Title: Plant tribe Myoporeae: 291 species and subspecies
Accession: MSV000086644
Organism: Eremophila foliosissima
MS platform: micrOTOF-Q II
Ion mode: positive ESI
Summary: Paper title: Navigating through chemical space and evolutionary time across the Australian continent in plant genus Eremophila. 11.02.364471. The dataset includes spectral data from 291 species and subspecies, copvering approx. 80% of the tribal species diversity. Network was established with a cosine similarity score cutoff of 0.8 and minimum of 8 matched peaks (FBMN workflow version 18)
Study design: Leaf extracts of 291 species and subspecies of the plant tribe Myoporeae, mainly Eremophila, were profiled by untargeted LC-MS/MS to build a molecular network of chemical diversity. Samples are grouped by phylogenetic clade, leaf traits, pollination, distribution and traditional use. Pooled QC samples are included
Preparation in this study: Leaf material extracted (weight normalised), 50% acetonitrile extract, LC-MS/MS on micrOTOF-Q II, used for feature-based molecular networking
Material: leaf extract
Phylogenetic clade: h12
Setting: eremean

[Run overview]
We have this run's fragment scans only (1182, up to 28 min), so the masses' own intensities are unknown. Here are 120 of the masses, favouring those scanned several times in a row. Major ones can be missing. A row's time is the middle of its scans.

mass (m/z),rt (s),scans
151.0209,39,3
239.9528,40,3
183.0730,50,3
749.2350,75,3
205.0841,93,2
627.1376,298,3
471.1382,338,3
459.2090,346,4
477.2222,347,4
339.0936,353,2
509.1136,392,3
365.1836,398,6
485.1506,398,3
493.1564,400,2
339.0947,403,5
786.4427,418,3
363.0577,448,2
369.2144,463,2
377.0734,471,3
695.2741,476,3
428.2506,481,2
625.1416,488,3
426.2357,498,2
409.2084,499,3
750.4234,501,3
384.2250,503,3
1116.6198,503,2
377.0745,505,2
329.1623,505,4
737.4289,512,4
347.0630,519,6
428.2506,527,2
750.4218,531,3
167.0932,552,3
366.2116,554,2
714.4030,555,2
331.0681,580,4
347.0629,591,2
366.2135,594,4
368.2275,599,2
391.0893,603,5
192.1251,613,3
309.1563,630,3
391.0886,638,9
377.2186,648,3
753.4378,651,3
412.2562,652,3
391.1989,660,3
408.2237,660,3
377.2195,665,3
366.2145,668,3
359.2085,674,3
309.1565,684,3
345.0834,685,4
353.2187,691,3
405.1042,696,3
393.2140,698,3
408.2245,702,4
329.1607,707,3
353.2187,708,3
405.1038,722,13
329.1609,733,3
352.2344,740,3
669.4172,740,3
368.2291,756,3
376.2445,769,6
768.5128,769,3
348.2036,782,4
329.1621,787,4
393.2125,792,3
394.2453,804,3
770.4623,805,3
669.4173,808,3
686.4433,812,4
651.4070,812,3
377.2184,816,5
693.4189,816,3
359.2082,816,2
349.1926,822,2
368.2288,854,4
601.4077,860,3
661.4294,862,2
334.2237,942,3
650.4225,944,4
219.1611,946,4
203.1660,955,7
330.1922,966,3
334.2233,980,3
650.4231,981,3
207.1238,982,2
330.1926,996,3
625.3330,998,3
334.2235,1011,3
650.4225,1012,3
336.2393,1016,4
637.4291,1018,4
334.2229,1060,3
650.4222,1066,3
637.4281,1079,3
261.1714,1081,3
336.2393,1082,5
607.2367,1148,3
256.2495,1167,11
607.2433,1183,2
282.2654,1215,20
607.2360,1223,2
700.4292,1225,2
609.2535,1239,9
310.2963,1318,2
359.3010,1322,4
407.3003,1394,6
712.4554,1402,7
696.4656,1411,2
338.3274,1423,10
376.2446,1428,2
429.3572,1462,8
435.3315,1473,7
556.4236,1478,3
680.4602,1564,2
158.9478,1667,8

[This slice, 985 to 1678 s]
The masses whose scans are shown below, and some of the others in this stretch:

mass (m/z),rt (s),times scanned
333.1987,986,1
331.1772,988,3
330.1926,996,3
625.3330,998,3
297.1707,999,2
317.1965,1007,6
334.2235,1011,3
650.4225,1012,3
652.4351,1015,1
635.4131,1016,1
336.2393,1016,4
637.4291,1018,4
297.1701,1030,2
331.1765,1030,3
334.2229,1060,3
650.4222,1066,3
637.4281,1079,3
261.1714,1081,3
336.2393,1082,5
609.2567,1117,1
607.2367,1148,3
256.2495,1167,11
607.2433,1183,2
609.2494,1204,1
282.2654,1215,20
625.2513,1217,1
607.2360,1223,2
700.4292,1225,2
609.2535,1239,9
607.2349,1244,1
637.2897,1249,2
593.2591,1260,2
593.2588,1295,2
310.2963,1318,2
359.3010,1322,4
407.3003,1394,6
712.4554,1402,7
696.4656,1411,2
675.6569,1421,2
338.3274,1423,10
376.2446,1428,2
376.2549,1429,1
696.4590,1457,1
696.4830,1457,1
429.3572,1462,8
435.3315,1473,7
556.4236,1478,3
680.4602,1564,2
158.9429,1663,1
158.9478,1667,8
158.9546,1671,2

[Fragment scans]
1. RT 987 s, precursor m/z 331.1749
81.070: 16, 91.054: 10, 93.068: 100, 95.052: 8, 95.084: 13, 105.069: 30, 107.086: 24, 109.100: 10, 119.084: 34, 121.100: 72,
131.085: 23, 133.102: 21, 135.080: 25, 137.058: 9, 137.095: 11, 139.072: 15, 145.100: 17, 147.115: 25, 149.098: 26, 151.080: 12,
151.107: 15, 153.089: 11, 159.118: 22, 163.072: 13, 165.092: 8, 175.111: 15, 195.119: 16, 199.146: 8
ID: Tentative composition C16H27O7+. This spectrum alone may not be enough to confirm it.
Peak formulas, by exact mass:
  199.146 C15H19+
  195.119 C15H15+
  175.111 C12H15O+
  165.092 C10H13O2+
  159.118 C12H15+
  149.098 C10H13O+
  147.115 C11H15+
  137.095 C9H13O+
  137.058 C8H9O2+
  133.102 C10H13+
  131.085 C10H11+
  119.084 C9H11+
  109.100 C8H13+
  107.086 C8H11+
  105.069 C8H9+
  95.084 C7H11+
  93.068 C7H9+
  91.054 C7H7+
  81.070 C6H9+

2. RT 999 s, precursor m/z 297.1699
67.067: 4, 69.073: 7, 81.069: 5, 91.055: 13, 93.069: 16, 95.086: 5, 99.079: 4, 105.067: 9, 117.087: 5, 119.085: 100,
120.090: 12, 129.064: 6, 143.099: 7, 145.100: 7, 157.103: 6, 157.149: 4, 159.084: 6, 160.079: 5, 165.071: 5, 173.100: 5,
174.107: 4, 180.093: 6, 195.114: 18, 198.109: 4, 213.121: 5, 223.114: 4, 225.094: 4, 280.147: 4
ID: Tentative composition C16H25O5+.
Peak formulas, by exact mass:
  195.114 C15H15+
  165.071 C13H9+
  157.103 C12H13+
  119.085 C9H11+
  99.079 C6H11O+
  95.086 C7H11+
  93.069 C7H9+
  91.055 C7H7+
  81.069 C6H9+

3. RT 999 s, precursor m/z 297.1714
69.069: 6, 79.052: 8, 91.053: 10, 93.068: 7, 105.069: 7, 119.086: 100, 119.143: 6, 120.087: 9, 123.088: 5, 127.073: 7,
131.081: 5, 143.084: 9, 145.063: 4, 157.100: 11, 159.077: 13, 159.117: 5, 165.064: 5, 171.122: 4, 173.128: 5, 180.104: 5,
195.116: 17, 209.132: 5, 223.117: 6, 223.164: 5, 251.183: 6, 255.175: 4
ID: Tentative composition C16H25O5+. This scan alone may not settle the call.
Peak formulas, by exact mass:
  195.116 C15H15+
  159.117 C12H15+
  157.100 C12H13+
  145.063 C10H9O+
  143.084 C11H11+
  127.073 C7H11O2+
  119.086 C9H11+
  105.069 C8H9+
  93.068 C7H9+
  91.053 C7H7+
  69.069 C5H9+

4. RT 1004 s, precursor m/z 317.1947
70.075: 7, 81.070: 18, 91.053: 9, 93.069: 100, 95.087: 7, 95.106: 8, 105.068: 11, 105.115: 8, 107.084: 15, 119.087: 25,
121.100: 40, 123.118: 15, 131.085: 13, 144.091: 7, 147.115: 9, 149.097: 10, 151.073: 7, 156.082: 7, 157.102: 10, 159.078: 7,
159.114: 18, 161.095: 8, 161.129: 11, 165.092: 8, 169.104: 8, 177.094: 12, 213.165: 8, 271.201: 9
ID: Tentative composition C16H29O6+. This spectrum alone may not be enough to confirm it.
Peak formulas, by exact mass:
  165.092 C10H13O2+
  161.095 C11H13O+
  157.102 C12H13+
  149.097 C10H13O+
  131.085 C10H11+
  123.118 C9H15+
  119.087 C9H11+
  107.084 C8H11+
  105.068 C8H9+
  93.069 C7H9+
  91.053 C7H7+
  81.070 C6H9+

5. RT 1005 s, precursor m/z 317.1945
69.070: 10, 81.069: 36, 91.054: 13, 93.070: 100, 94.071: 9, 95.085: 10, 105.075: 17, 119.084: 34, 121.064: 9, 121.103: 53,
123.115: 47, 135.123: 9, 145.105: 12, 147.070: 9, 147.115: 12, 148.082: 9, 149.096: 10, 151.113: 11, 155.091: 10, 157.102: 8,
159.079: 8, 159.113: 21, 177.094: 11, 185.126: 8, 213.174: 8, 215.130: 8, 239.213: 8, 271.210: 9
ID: Tentative composition C16H29O6+. This spectrum alone may not be enough to confirm it.
Peak formulas, by exact mass:
  159.079 C11H11O+
  157.102 C12H13+
  151.113 C10H15O+
  149.096 C10H13O+
  123.115 C9H15+
  121.064 C8H9O+
  119.084 C9H11+
  95.085 C7H11+
  93.070 C7H9+
  91.054 C7H7+
  81.069 C6H9+
  69.070 C5H9+

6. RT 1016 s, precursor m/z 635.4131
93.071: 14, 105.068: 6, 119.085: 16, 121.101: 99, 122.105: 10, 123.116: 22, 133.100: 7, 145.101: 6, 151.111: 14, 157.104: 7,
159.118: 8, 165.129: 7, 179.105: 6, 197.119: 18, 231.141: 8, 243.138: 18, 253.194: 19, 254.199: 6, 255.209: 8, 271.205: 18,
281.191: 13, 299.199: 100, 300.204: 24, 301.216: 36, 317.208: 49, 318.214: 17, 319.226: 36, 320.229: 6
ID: Tentative composition C36H59O9+.
Peak formulas, by exact mass:
  319.226 C20H31O3+
  317.208 C20H29O3+
  301.216 C20H29O2+
  299.199 C20H27O2+
  281.191 C20H25O+
  271.205 C19H27O+
  255.209 C19H27+
  253.194 C19H25+
  243.138 C16H19O2+
  197.119 C11H17O3+
  179.105 C11H15O2+
  165.129 C11H17O+
  159.118 C12H15+
  151.111 C10H15O+
  133.100 C10H13+
  123.116 C9H15+
  119.085 C9H11+
  93.071 C7H9+

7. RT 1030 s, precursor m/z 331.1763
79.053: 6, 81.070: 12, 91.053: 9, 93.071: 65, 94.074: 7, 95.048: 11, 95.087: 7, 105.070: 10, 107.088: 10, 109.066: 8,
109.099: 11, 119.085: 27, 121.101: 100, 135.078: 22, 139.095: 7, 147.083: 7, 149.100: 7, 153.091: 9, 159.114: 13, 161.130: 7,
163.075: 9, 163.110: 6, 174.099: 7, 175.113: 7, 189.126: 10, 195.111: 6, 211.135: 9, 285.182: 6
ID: Tentative composition C16H27O7+. This spectrum alone may not be enough to confirm it.
Peak formulas, by exact mass:
  211.135 C12H19O3+
  189.126 C13H17O+
  175.113 C12H15O+
  163.110 C11H15O+
  163.075 C10H11O2+
  153.091 C9H13O2+
  119.085 C9H11+
  109.099 C8H13+
  109.066 C7H9O+
  105.070 C8H9+
  95.087 C7H11+
  95.048 C6H7O+
  93.071 C7H9+
  91.053 C7H7+
  81.070 C6H9+
  79.053 C6H7+

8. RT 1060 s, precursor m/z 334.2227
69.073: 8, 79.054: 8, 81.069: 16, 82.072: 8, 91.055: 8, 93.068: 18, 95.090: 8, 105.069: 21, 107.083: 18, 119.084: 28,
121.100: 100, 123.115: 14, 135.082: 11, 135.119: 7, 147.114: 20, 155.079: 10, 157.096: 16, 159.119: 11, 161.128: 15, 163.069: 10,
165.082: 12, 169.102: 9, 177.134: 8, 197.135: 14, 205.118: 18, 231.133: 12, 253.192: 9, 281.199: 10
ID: Tentative composition C16H32NO6+. This spectrum alone may not be enough to confirm it.
Peak formulas, by exact mass:
  169.102 C13H13+
  119.084 C9H11+
  105.069 C8H9+
  93.068 C7H9+
  91.055 C7H7+
  81.069 C6H9+
  79.054 C6H7+

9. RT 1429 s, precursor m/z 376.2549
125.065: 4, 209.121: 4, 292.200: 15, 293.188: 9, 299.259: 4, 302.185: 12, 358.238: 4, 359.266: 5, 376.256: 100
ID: Tentative composition C21H34N3O3+. This scan alone may not settle the call.

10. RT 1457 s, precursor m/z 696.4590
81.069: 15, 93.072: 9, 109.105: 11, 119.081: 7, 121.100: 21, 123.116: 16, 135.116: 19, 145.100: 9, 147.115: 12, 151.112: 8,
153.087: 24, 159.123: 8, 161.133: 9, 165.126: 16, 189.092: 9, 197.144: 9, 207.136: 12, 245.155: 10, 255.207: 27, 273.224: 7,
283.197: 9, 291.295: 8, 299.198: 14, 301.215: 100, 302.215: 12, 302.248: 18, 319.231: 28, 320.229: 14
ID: Tentative composition C38H67NO8P+.
Peak formulas, by exact mass:
  302.248 C20H32NO+
  301.215 C20H29O2+
  273.224 C19H29O+
  255.207 C19H27+
  245.155 C16H21O2+
  207.136 C13H19O2+
  189.092 C12H13O2+
  165.126 C11H17O+
  161.133 C12H17+
  151.112 C10H15O+
  135.116 C10H15+
  123.116 C9H15+
  81.069 C6H9+

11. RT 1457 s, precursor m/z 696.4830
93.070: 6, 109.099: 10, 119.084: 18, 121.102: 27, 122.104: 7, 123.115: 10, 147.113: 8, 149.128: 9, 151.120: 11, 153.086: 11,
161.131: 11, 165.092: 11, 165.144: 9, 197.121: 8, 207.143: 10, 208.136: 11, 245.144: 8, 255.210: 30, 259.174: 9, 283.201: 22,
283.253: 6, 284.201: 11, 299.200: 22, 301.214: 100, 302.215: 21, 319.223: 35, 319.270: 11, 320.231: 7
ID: Tentative composition C42H66NO7+.
Peak formulas, by exact mass:
  319.223 C20H31O3+
  301.214 C20H29O2+
  299.200 C20H27O2+
  284.201 C19H26NO+
  255.210 C19H27+
  165.092 C10H13O2+
  161.131 C12H17+
  119.084 C9H11+
  109.099 C8H13+
  93.070 C7H9+

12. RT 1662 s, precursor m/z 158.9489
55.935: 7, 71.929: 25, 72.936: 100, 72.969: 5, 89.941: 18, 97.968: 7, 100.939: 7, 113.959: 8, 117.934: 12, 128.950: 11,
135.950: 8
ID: Reads as inorganic or metal-containing ion.

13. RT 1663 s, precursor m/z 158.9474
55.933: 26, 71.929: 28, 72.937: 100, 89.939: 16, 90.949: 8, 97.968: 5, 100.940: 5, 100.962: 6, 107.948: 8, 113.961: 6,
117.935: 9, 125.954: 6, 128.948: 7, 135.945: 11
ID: Reads as inorganic or metal-containing ion.

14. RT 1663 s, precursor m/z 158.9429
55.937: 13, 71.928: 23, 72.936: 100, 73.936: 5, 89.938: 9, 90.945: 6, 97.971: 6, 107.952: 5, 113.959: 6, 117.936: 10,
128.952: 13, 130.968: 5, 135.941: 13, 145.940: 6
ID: Reads as inorganic or metal-containing ion.

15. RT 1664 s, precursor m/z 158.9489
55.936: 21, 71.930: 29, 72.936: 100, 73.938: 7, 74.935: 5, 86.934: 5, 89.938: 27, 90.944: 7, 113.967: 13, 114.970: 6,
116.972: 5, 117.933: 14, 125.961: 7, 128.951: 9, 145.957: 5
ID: Reads as inorganic or metal-containing ion.

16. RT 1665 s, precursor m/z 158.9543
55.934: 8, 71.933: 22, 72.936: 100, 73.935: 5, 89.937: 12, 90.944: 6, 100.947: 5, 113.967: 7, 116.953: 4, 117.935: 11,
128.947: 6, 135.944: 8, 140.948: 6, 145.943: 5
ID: Reads as inorganic or metal-containing ion.

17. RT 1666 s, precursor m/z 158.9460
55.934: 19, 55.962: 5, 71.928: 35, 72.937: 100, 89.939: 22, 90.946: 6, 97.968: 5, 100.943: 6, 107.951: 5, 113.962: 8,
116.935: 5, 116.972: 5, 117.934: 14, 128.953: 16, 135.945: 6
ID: Reads as inorganic or metal-containing ion.

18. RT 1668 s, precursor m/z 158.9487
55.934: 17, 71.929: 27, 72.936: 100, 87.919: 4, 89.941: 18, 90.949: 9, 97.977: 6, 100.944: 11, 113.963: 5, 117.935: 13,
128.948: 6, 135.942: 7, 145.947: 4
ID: Reads as inorganic or metal-containing ion.

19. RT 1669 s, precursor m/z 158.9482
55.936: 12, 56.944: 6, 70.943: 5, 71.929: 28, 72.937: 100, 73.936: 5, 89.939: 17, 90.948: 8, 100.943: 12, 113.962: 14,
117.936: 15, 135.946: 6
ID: Reads as inorganic or metal-containing ion.

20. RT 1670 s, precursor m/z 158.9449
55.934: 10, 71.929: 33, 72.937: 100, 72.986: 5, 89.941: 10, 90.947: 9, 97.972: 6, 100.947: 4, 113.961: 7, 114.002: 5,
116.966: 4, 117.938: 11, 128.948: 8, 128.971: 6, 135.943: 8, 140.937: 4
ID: Reads as inorganic or metal-containing ion.

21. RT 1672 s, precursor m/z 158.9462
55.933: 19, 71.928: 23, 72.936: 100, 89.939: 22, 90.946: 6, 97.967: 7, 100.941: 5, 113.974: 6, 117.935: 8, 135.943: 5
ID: Reads as inorganic or metal-containing ion.

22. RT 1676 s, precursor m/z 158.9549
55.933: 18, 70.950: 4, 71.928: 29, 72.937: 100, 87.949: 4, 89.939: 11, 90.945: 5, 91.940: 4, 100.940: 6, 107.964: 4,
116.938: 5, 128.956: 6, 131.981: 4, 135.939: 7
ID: Reads as inorganic or metal-containing ion.

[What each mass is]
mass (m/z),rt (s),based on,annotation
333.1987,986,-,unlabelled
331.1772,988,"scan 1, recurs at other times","tentatively C16H27O7+ (perhaps background, or a peak's tail)"
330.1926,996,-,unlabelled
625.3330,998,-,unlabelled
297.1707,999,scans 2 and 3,tentatively C16H25O5+
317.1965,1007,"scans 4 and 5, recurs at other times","tentatively C16H29O6+ (perhaps background, or a peak's tail)"
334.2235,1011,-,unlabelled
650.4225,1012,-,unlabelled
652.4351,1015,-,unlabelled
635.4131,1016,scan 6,tentatively C36H59O9+
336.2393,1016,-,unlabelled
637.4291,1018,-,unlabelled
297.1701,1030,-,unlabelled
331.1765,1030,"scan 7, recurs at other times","tentatively C16H27O7+ (perhaps background, or a peak's tail)"
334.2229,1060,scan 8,tentatively C16H32NO6+
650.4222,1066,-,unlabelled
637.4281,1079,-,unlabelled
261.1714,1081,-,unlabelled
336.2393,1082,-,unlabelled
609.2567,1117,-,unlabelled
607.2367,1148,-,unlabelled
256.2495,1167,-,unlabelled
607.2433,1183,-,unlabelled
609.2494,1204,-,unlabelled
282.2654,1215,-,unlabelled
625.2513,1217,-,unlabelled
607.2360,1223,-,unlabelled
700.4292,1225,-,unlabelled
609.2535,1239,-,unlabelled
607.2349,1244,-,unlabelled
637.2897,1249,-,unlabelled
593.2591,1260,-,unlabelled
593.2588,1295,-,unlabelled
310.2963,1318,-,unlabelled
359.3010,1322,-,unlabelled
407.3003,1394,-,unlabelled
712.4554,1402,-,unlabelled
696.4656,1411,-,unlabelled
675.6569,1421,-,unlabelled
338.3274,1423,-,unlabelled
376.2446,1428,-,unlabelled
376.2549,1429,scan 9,tentatively C21H34N3O3+
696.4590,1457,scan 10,tentatively C38H67NO8P+
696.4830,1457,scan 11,tentatively C42H66NO7+
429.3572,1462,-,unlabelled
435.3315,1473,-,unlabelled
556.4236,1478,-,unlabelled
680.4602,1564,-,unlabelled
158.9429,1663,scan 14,probably an inorganic or metal-containing ion
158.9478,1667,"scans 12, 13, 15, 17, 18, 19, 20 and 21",probably an inorganic or metal-containing ion
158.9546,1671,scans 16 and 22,probably an inorganic or metal-containing ion